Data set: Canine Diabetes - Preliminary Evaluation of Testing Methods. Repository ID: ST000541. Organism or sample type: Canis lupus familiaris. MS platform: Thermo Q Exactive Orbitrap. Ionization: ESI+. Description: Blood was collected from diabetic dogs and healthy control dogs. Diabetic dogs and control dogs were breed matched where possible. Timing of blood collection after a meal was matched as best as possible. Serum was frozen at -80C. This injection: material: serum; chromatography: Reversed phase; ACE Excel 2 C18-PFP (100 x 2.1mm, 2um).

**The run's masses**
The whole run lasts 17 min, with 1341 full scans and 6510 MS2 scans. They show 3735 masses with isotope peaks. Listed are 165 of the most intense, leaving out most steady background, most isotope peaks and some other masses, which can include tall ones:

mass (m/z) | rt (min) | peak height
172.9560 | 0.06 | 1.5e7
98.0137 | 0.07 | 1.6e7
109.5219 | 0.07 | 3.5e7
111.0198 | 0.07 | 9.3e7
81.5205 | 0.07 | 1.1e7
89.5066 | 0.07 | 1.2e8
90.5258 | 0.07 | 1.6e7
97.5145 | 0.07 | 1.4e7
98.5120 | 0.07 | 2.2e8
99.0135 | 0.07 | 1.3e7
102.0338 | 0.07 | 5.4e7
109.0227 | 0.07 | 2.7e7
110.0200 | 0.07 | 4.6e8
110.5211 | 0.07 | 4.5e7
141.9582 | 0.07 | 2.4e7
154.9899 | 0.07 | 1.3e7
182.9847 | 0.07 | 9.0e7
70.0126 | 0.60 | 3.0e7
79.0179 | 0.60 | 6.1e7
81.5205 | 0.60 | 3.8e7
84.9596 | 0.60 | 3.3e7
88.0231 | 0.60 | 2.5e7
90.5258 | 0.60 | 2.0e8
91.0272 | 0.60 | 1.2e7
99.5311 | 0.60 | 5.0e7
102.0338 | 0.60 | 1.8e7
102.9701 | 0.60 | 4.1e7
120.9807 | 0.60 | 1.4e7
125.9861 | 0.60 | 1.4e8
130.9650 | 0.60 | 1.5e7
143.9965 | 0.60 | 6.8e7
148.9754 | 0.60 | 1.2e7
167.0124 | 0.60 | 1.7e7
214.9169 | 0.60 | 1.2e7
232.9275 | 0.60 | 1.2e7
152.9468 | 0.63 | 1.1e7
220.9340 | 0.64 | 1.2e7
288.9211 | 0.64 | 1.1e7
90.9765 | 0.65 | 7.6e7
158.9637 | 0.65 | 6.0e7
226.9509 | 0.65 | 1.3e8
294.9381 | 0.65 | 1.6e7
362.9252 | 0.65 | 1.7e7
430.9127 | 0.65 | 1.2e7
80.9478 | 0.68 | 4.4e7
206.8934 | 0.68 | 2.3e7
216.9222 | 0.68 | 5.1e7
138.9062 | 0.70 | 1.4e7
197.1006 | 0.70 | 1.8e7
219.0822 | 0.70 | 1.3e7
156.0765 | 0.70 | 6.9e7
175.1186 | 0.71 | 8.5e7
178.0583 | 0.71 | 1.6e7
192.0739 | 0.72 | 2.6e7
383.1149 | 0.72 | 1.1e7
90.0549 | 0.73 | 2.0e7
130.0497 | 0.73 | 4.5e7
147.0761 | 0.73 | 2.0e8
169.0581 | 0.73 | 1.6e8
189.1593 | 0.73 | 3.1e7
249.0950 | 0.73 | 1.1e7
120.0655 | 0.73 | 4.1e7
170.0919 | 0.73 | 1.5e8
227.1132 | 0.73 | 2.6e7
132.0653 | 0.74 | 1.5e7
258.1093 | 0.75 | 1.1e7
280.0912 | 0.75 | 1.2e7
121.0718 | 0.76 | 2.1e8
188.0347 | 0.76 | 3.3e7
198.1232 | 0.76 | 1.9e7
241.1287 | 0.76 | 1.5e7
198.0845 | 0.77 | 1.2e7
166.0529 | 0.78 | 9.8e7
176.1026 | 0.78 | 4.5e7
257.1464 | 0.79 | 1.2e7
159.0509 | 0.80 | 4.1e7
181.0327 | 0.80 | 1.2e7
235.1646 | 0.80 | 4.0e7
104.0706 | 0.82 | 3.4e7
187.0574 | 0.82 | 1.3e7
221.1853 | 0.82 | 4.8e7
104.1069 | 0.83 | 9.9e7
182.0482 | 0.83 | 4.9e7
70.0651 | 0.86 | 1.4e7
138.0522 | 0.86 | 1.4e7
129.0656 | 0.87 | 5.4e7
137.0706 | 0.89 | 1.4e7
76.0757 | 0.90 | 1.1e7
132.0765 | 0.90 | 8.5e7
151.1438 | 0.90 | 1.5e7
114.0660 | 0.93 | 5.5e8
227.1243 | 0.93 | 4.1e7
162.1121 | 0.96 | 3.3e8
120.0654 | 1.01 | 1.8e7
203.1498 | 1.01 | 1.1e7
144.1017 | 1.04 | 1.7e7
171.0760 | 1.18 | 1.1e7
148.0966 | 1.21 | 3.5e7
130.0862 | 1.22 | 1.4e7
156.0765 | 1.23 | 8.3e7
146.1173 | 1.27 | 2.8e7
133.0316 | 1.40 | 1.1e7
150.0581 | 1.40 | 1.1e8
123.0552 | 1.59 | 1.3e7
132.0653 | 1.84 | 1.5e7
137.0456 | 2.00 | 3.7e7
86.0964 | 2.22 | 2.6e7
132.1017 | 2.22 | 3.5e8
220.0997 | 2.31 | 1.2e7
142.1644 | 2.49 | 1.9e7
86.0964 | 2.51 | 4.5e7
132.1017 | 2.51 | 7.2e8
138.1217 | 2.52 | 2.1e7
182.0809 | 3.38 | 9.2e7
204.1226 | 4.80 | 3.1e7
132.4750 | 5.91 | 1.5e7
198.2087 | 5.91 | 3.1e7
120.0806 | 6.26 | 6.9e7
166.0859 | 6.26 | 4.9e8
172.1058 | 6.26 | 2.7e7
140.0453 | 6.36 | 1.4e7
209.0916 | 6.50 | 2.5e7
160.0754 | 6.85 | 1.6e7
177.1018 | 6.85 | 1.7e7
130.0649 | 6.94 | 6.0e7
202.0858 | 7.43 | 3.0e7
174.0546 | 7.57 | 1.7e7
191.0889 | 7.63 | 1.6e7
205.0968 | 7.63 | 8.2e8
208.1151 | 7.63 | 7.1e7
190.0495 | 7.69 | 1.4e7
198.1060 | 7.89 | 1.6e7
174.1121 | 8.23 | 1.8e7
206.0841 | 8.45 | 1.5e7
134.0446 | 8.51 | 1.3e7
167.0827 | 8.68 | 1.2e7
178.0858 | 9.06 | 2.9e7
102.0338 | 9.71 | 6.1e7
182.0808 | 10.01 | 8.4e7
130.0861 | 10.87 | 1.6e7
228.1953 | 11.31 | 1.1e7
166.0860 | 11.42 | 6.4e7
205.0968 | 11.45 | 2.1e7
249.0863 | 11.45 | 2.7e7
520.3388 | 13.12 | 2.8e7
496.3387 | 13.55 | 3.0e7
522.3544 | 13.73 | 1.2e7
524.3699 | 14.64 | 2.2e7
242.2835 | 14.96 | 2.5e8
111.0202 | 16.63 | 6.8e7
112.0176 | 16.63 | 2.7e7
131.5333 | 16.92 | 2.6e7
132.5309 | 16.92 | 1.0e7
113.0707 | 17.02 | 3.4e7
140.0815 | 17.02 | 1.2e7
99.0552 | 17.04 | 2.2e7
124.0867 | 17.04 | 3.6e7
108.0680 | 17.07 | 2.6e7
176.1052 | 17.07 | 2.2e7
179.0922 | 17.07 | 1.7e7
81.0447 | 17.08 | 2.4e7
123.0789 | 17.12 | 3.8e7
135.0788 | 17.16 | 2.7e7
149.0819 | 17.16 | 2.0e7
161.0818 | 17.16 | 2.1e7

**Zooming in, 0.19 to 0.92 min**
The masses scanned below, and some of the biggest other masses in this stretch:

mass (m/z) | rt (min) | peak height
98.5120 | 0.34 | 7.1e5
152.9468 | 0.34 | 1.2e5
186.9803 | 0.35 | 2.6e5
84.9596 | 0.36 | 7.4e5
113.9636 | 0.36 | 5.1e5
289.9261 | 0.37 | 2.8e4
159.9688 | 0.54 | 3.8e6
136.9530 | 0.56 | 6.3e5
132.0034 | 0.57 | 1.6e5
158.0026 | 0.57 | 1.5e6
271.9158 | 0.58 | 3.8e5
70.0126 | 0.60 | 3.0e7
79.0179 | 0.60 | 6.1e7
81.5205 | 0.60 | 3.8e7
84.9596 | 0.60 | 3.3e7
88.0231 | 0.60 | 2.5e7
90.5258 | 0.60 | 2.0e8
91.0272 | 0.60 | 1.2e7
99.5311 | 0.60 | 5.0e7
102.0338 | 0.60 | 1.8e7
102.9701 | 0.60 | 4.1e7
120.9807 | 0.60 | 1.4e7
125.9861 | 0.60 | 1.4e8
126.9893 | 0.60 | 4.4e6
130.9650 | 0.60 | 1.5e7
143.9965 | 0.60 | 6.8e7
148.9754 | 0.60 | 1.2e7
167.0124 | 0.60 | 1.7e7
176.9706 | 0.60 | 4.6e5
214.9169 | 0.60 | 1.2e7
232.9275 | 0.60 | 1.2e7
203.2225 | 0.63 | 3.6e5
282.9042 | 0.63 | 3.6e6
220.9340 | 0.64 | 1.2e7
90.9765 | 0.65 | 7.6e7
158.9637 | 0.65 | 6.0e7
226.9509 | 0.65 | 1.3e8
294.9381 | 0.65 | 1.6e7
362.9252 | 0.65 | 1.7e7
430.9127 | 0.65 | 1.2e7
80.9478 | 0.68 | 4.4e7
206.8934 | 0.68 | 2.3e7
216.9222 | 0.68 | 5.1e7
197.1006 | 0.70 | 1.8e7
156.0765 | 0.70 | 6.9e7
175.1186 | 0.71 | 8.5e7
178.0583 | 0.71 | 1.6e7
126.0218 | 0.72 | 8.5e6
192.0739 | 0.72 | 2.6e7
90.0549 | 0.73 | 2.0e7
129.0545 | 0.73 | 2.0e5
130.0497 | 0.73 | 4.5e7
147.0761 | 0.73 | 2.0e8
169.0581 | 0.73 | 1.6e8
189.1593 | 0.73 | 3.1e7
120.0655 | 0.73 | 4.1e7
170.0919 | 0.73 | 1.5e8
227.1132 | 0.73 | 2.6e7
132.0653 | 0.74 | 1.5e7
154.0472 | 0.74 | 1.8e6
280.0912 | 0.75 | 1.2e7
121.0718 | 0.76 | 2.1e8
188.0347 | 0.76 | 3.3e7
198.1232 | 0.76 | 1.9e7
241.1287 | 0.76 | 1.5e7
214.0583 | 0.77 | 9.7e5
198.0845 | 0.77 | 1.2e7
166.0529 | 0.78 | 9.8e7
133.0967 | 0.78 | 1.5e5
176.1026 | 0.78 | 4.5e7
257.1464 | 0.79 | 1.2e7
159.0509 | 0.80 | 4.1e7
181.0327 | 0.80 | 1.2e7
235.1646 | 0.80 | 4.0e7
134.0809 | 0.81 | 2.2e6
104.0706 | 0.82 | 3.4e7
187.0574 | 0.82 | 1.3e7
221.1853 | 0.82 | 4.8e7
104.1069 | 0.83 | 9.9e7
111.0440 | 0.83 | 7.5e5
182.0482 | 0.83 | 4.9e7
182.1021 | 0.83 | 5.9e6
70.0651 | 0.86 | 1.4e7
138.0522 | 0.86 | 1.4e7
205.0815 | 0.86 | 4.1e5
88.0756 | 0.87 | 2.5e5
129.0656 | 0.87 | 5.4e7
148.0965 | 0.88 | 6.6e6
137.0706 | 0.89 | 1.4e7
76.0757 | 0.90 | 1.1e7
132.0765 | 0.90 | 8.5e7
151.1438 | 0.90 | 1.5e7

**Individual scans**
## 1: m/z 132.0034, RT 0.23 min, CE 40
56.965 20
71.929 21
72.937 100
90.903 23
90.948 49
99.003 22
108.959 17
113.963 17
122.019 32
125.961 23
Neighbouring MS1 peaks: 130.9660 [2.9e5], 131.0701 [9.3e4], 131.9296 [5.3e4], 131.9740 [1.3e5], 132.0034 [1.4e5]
Likely inorganic or metal-containing ion. (p = 0.80) The spectrum may be mixed.

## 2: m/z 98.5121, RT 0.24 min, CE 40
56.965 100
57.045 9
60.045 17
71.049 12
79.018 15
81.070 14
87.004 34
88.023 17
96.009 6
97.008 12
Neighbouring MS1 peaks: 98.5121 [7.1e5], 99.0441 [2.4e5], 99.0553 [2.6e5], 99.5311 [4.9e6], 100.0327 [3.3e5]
Not annotated. The spectrum may be mixed.

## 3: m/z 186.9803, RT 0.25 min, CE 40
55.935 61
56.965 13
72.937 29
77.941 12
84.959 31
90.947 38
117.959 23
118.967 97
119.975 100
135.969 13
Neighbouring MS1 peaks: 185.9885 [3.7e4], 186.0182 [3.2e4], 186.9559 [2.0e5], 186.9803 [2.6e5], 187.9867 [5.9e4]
Likely inorganic or metal-containing ion. (p = 0.80)

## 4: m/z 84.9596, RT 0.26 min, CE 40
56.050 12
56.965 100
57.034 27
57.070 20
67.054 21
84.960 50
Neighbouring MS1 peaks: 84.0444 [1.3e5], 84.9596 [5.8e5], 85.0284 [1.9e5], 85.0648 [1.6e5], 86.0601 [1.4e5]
Likely inorganic or metal-containing ion. A better scan would help confirm this. (p = 0.78)

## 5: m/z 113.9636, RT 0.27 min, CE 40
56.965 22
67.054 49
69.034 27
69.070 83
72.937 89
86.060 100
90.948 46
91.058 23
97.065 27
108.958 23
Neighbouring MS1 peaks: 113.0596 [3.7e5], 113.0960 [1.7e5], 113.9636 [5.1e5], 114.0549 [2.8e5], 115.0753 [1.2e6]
Reads as iron adduct ion (FeC2H4NO+). (p = 0.97) The spectrum may be mixed.

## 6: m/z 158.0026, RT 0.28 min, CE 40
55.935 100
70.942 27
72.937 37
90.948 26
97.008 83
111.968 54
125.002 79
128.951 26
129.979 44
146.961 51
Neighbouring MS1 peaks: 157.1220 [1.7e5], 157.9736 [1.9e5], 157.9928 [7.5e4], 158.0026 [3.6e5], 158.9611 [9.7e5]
Likely inorganic or metal-containing ion. (p = 0.80)

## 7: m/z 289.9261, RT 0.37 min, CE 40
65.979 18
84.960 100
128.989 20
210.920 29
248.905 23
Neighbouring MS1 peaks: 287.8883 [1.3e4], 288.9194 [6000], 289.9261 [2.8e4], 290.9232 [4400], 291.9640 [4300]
Likely inorganic or metal-containing ion. (p = 0.65)

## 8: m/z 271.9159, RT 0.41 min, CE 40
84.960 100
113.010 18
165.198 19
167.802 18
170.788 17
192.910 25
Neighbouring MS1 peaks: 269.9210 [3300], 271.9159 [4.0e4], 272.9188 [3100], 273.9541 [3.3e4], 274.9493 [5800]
Likely inorganic or metal-containing ion. (p = 0.65)

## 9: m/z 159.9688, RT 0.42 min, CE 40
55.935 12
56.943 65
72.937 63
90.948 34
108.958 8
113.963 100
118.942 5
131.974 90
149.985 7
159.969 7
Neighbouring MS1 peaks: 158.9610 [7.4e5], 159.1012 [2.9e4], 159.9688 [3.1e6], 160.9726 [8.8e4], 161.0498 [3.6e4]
Likely inorganic or metal-containing ion. (p = 0.80)

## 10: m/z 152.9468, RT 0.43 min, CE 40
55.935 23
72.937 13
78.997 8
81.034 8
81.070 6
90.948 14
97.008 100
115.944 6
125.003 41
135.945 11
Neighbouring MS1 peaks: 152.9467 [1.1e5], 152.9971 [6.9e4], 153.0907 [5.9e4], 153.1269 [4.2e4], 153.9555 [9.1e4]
Likely inorganic or metal-containing ion. A better scan would help confirm this. (p = 0.78) The spectrum may be mixed.

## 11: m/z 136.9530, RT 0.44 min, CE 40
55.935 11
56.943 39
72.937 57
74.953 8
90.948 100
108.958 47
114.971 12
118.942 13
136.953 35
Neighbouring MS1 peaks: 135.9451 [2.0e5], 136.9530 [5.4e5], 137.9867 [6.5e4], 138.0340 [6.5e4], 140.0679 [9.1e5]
Likely inorganic or metal-containing ion. (p = 0.80)

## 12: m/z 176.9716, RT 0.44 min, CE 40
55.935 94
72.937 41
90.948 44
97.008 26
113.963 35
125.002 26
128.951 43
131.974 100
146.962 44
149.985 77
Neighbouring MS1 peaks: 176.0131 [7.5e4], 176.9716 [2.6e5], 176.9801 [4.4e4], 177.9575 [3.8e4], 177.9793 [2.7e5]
Likely inorganic or metal-containing ion. (p = 0.80)

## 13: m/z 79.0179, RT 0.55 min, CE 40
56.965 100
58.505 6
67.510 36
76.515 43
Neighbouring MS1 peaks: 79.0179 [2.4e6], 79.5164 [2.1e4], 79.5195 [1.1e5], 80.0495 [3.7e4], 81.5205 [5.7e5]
Ion formula probably C5H3O+. May be an in-source fragment. Much of the strong signal is not assigned to this ion.

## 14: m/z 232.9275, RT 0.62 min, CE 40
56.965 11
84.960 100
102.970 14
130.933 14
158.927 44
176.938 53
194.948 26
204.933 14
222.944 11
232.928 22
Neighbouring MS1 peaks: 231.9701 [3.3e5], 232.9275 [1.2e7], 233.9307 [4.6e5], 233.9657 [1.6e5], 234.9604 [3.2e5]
Likely inorganic or metal-containing ion. (p = 0.80)

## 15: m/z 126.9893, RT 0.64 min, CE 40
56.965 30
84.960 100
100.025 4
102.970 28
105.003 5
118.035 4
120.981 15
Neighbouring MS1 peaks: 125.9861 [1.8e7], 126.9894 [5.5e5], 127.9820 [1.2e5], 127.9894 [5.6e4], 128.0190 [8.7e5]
Likely inorganic or metal-containing ion. (p = 0.80)

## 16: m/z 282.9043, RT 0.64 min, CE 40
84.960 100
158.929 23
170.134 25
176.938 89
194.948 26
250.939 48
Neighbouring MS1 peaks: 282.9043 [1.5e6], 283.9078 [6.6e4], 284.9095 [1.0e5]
Likely inorganic or metal-containing ion. (p = 0.80)

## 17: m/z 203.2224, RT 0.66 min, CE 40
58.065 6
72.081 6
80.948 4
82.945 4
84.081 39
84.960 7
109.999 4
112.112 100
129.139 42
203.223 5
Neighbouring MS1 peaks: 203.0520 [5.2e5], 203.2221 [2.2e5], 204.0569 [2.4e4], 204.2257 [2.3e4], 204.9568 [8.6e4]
Putatively Spermine (C10H26N4, [M+H]+): NCCCNCCCCNCCCN.
Fragment ions:
  m/z 58.065 C3H8N+ (loss of C7H19N3)
  m/z 72.081 C4H10N+ (loss of C6H17N3)
  m/z 84.081 C5H10N+
  m/z 129.139 C7H17N2+ (loss of C3H10N2)
  m/z 203.223 C10H27N4+ (precursor)

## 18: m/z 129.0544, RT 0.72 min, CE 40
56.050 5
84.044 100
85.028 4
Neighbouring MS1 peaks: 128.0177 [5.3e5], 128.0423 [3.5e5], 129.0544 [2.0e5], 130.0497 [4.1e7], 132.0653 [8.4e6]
The ion is C6H9O3+. A better scan would help confirm this. Much of the strong signal is not assigned to this ion. The spectrum may be mixed.

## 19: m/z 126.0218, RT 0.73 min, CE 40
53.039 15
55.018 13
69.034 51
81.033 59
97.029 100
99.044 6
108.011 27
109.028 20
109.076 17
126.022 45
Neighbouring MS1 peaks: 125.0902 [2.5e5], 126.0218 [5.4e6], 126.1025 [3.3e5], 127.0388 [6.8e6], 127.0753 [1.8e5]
Ion formula probably C2H8NO3S+. This spectrum alone may not be enough to confirm it. Much of the strong signal is not assigned to this ion.

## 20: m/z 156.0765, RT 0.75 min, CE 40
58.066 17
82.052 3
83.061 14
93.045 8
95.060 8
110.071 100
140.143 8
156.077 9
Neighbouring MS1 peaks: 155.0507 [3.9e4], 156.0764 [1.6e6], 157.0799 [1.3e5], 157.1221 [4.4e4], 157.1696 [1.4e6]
Putatively histidine (C6H9N3O2, [M+H]+): NC(Cc1cnc[nH]1)C(=O)O.
Fragment ions:
  m/z 83.061 C4H7N2+ (loss of C2H3NO2)
  m/z 93.045 C5H5N2+ (loss of CH5NO2)
  m/z 95.060 C5H7N2+ (loss of CH3NO2)
  m/z 110.071 C5H8N3+ histidine immonium
  m/z 156.077 C6H10N3O2+ (precursor)

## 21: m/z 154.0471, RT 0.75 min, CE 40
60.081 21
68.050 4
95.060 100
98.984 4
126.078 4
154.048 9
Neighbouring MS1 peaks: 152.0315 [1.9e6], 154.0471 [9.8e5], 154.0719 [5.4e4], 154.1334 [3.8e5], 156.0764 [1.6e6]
Ion formula probably C5H9NNaO3+. Another ion of the same compound would help confirm this. Much of the strong signal is not assigned to this ion.

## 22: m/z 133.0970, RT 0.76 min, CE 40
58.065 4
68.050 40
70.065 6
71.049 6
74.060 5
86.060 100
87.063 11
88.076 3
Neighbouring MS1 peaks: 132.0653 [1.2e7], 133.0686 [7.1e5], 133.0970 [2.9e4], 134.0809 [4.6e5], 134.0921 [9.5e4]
The ion is C5H13N2O2+. (p = 1.00).
Structure candidates for C5H12N2O2 [M+H]+, most likely first:
  Ornithine, NCCCC(N)C(=O)O 0.36
  none of these 0.64
Fragment ions:
  m/z 68.050 C4H6N+
  m/z 70.065 C4H8N+ (loss of CH5NO2)
  m/z 71.049 C4H7O+ (loss of CH6N2O)
  m/z 74.060 C3H8NO+ (loss of C2H5NO)
  m/z 86.060 C4H8NO+ (loss of CH5NO)

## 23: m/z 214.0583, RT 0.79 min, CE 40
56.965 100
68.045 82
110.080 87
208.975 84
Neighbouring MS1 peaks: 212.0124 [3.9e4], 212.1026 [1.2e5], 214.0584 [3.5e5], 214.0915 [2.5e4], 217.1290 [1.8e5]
Ion formula probably C6H13KN3O3+. Another ion of the same compound would help confirm this. Much of the strong signal is not assigned to this ion.

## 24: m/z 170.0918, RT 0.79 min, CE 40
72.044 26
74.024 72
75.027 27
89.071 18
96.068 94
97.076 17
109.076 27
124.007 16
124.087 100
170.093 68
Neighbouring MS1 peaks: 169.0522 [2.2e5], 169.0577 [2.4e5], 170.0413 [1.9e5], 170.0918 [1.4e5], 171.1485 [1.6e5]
Likely formula C7H11N3O2 ([M+H]+, ion C7H12N3O2+). (p = 0.93). Class: Carboxylic acids and derivatives.
Structure candidates, most likely first:
  1-Methyl-L-histidine, Cn1cnc(CC(N)C(=O)O)c1 as [M+H]+ 0.25
  3-methylhistidine, C[n+]1c[nH]cc1CC(N)C(=O)O as [M+H]+ 0.13
  2-amino-3-(2-methylpyrazol-3-yl)propanoic acid, Cn1nccc1CC(N)C(=O)O as [M+H]+ 0.12
  none of these 0.50
Fragment ions:
  m/z 72.044 C3H6NO+ (loss of C4H6N2O)
  m/z 74.024 C2H4NO2+ (loss of C5H8N2)
  m/z 89.071 C3H9N2O+ (loss of C4H3NO)
  m/z 97.076 C5H9N2+ (loss of C2H3NO2)
  m/z 109.076 C6H9N2+ (loss of CH3NO2)
  m/z 124.087 C6H10N3+ (loss of CH2O2)
  m/z 170.093 C7H12N3O2+ (precursor)

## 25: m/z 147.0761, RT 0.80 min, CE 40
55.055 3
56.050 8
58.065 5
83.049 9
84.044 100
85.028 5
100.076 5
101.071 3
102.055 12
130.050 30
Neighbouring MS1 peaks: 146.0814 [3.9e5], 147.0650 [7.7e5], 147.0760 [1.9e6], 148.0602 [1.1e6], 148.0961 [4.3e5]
C5H10N2O3, seen as [M+H]+. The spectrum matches Glutamine, N=C(O)CCC(N)C(=O)O (MSI level 2). A positional isomer or stereoisomer could give the same spectrum.
Fragment ions:
  m/z 56.050 C3H6N+ (loss of C2H5NO3)
  m/z 84.044 C4H6NO+ (loss of CH5NO2)
  m/z 85.028 C4H5O2+ (loss of CH6N2O)
  m/z 101.071 C4H9N2O+ (loss of CH2O2)
  m/z 102.055 C4H8NO2+ (loss of CH3NO)
  m/z 130.050 C5H8NO3+ (loss of NH3)

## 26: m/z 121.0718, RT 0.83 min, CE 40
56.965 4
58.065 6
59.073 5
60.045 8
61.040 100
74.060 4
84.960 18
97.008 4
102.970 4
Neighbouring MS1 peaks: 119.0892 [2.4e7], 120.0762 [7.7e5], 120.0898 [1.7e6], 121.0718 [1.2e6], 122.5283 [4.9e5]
The ion is C2H9N4O2+. A better scan would help confirm this. (p = 0.97)

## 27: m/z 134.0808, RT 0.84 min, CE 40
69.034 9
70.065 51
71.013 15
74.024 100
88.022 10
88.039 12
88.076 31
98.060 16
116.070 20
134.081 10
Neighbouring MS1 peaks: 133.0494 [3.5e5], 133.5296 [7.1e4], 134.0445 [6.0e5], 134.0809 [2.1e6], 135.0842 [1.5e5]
Likely formula C5H11NO3 ([M+H]+, ion C5H12NO3+). (p = 0.99). Class: Carboxylic acids and derivatives.
Structure candidates for C5H11NO3 [M+H]+, most likely first:
  2-amino-4-hydroxypentanoic acid, CC(O)CC(N)C(=O)O 0.49
  CCC(O)C(N)C(=O)O 0.05
  none of these 0.46
Fragment ions:
  m/z 69.034 C4H5O+
  m/z 70.065 C4H8N+ (loss of CH2O2 + H2O)
  m/z 71.013 C3H3O2+
  m/z 74.024 C2H4NO2+ (loss of C3H8O)
  m/z 88.039 C3H6NO2+ (loss of C2H6O)
  m/z 88.076 C4H10NO+ (loss of CH2O2)
  m/z 98.060 C5H8NO+ (loss of 2 H2O)
  m/z 116.070 C5H10NO2+ (loss of H2O)
  m/z 134.081 C5H12NO3+ (precursor)

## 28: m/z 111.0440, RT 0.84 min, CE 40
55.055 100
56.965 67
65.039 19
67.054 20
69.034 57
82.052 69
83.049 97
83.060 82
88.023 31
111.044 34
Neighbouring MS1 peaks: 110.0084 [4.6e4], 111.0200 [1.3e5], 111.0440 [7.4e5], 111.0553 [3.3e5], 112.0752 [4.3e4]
The ion is C6H7O2+. A better scan would help confirm this. (p = 0.96).
Structure candidates, most likely first:
  4-hydroxy-3-methoxycyclopent-2-en-1-one, COC1=CC(=O)CC1O as [M+H-H2O]+ 0.18
  Hydroquinone, Oc1ccc(O)cc1 as [M+H]+ 0.06
  none of these 0.76
Fragment ions:
  m/z 55.055 C4H7+ (loss of C2O2)
  m/z 65.039 C5H5+ (loss of CH2O2)
  m/z 67.054 C5H7+ (loss of CO2)
  m/z 69.034 C4H5O+ (loss of C2H2O)
  m/z 83.049 C5H7O+ (loss of CO)
  m/z 111.044 C6H7O2+ (precursor)

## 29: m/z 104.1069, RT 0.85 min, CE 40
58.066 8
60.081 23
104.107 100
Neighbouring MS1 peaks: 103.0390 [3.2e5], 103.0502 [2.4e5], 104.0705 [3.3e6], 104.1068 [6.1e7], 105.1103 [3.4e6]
Choline, C[N+](C)(C)CCO; C5H14NO, [M]+. No standard was run. (p = 0.93). Class: Organonitrogen compounds.
Structure candidates for C5H14NO [M]+, most likely first:
  Choline, C[N+](C)(C)CCO 0.93
  none of these 0.07
Fragment ions:
  m/z 58.066 C3H8N+ dimethyliminium
  m/z 60.081 C3H10N+ protonated trimethylamine
  m/z 104.107 C5H14NO+ (precursor)

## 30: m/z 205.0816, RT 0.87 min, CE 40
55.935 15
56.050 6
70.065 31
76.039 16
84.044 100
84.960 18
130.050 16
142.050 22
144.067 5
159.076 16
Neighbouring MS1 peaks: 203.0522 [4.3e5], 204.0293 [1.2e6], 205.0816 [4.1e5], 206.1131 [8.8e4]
Formula C7H12N2O5, ion [M+H]+. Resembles Glutamylglycine (NC(CCC(=O)NCC(=O)O)C(=O)O) but not peak for peak; possibly an isomer.
Fragment ions:
  m/z 56.050 C3H6N+ (loss of C4H7NO5)
  m/z 76.039 C2H6NO2+ (loss of C5H7NO3)
  m/z 84.044 C4H6NO+ (loss of C3H7NO4)
  m/z 130.050 C5H8NO3+ (loss of C2H5NO2)
  m/z 142.050 C6H8NO3+ (loss of CH5NO2)
  m/z 159.076 C6H11N2O3+ (loss of CH2O2)

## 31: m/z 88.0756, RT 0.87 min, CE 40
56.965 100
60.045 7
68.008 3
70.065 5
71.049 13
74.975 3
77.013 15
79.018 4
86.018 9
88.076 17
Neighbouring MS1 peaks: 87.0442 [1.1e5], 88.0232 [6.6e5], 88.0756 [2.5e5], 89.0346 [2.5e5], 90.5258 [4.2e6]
Ion formula probably C4H10NO+. May be an in-source fragment. Much of the strong signal is not assigned to this ion. The spectrum may be mixed.

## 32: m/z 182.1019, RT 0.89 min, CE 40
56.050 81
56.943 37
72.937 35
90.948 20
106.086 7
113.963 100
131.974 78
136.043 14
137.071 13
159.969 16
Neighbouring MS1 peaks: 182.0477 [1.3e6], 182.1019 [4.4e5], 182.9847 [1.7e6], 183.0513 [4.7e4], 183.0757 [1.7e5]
Ion formula probably C6H16NO5+. Much of the strong signal is not assigned to this ion. The spectrum may be mixed.

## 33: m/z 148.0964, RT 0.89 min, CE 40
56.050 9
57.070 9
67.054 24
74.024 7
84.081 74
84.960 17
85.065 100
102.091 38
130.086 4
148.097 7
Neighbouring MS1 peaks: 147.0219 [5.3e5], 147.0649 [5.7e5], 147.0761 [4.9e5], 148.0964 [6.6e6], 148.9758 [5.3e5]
The ion is C6H14NO3+. (p = 1.00).
Fragment ions:
  m/z 56.050 C3H6N+ (loss of C3H8O3)
  m/z 57.070 C4H9+ (loss of C2H5NO3)
  m/z 67.054 C5H7+
  m/z 74.024 C2H4NO2+ (loss of C4H10O)
  m/z 84.081 C5H10N+ (loss of CH2O2 + H2O)
  m/z 85.065 C5H9O+ (loss of CH5NO2)
  m/z 102.091 C5H12NO+ (loss of CH2O2)
  m/z 130.086 C6H12NO2+ (loss of H2O)
  m/z 148.097 C6H14NO3+ (precursor)

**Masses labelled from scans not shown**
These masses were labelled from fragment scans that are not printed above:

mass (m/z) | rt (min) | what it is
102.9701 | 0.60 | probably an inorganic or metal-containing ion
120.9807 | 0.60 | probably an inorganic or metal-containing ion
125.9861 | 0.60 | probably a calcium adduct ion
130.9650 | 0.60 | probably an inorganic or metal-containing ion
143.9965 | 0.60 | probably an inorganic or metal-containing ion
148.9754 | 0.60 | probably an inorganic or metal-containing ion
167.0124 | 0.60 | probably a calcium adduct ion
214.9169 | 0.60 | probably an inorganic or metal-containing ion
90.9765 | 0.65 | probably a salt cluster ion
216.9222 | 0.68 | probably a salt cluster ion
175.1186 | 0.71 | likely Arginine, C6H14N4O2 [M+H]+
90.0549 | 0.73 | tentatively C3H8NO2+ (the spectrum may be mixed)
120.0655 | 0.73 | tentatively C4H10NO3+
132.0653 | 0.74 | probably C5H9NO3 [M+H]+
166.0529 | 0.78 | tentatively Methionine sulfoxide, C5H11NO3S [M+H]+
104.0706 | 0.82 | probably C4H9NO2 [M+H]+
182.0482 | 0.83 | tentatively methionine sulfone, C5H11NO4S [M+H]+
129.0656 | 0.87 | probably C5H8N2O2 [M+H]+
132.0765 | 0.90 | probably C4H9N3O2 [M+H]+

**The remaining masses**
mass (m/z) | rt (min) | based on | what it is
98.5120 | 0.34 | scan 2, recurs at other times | unknown (perhaps background, or a peak's tail)
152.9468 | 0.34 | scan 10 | probably an inorganic or metal-containing ion
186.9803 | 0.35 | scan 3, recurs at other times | probably an inorganic or metal-containing ion (perhaps background, or a peak's tail)
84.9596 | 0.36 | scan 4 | probably an inorganic or metal-containing ion
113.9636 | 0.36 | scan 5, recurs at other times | probably an iron adduct ion (perhaps background, or a peak's tail)
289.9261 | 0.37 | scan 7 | probably an inorganic or metal-containing ion
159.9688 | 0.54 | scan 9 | probably an inorganic or metal-containing ion
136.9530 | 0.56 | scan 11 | probably an inorganic or metal-containing ion
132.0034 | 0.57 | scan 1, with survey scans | probably an isotope peak of 130.0078
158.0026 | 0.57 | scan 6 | probably an inorganic or metal-containing ion
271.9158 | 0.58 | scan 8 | probably an inorganic or metal-containing ion
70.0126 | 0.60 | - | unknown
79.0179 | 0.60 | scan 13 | tentatively C5H3O+ (the spectrum may be mixed)
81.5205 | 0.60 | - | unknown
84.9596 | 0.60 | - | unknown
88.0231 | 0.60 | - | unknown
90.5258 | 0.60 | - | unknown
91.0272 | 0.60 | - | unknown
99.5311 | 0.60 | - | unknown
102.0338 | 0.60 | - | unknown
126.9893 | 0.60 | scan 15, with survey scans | probably an isotope peak of 125.9861
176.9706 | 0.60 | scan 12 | probably an inorganic or metal-containing ion
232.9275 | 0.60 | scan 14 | probably an inorganic or metal-containing ion
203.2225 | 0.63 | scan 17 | putatively Spermine, C10H26N4 [M+H]+
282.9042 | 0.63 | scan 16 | probably an inorganic or metal-containing ion
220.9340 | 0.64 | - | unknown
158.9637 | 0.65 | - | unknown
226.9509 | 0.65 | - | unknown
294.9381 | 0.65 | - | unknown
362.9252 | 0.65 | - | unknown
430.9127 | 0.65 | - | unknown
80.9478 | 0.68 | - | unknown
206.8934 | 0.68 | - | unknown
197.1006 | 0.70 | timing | probably [M+Na]+ of the molecule that gives 175.1186 (likely Arginine)
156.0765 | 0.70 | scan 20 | putatively histidine, C6H9N3O2 [M+H]+
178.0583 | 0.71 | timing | probably [M+Na]+ of the molecule that gives 156.0765 (putatively histidine)
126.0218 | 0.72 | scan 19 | tentatively C2H8NO3S+ (the spectrum may be mixed)
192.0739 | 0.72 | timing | probably [M+Na]+ of the molecule that gives 170.0919 (C7H11N3O2)
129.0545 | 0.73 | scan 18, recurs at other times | probably C6H9O3+ (the spectrum may be mixed) (perhaps background, or a peak's tail)
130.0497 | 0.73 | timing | probably [M+H-NH3]+ of the molecule that gives 147.0761 (putatively Glutamine)
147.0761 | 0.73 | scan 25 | putatively Glutamine, C5H10N2O3 [M+H]+
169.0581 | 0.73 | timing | probably [M+Na]+ of the molecule that gives 147.0761 (putatively Glutamine)
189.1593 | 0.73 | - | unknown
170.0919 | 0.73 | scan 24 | probably C7H11N3O2 [M+H]+
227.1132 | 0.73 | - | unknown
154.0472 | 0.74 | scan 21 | tentatively C5H9NNaO3+ (the spectrum may be mixed)
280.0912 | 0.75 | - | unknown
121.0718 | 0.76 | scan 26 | probably C2H9N4O2+
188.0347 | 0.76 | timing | probably [M+Na]+ of the molecule that gives 166.0529 (tentatively Methionine sulfoxide)
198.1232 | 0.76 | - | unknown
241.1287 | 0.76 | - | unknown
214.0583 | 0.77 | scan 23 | tentatively C6H13KN3O3+ (the spectrum may be mixed), which with 176.1026 and 198.0845 fits [M+K]+ of C6H13N3O3
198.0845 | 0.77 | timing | probably [M+Na]+ of the molecule that gives 214.0583 (tentatively C6H13N3O3)
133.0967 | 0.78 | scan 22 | C5H13N2O2+
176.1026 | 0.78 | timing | probably [M+H]+ of the molecule that gives 214.0583 (tentatively C6H13N3O3)
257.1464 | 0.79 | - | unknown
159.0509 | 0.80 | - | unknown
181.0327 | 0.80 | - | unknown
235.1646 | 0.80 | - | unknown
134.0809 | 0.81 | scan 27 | probably C5H11NO3 [M+H]+
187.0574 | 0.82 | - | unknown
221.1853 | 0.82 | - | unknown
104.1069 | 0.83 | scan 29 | Choline, C5H14NO [M]+
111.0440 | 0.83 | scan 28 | probably C6H7O2+
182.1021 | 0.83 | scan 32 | tentatively C6H16NO5+ (the spectrum may be mixed)
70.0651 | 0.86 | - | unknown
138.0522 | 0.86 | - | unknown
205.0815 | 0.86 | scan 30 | tentatively Glutamylglycine or an isomer, C7H12N2O5 [M+H]+
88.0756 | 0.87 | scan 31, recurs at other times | tentatively C4H10NO+ (the spectrum may be mixed) (perhaps background, or a peak's tail)
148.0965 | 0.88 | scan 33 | C6H14NO3+
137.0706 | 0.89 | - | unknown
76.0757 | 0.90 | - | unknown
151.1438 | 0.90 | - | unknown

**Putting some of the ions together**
- At 0.70 min, 2 masses probably come from one molecule, putatively histidine (C6H9N3O2): 156.0765 [M+H]+ and 178.0583 [M+Na]+.
- At 0.71 min, 2 masses probably come from one molecule, likely Arginine (C6H14N4O2): 175.1186 [M+H]+ and 197.1006 [M+Na]+.
- At 0.73 min, 3 masses probably come from one molecule, putatively Glutamine (C5H10N2O3): 147.0761 [M+H]+, 169.0581 [M+Na]+ and 130.0497 [M+H-NH3]+.
- At 0.73 min, 2 masses probably come from one molecule, C7H11N3O2: 170.0919 [M+H]+ and 192.0739 [M+Na]+.
- At 0.77 min, 3 masses probably come from one molecule, C6H13N3O3: 214.0583 [M+K]+, 176.1026 [M+H]+ and 198.0845 [M+Na]+.
- At 0.78 min, 2 masses probably come from one molecule, tentatively Methionine sulfoxide (C5H11NO3S): 166.0529 [M+H]+ and 188.0347 [M+Na]+.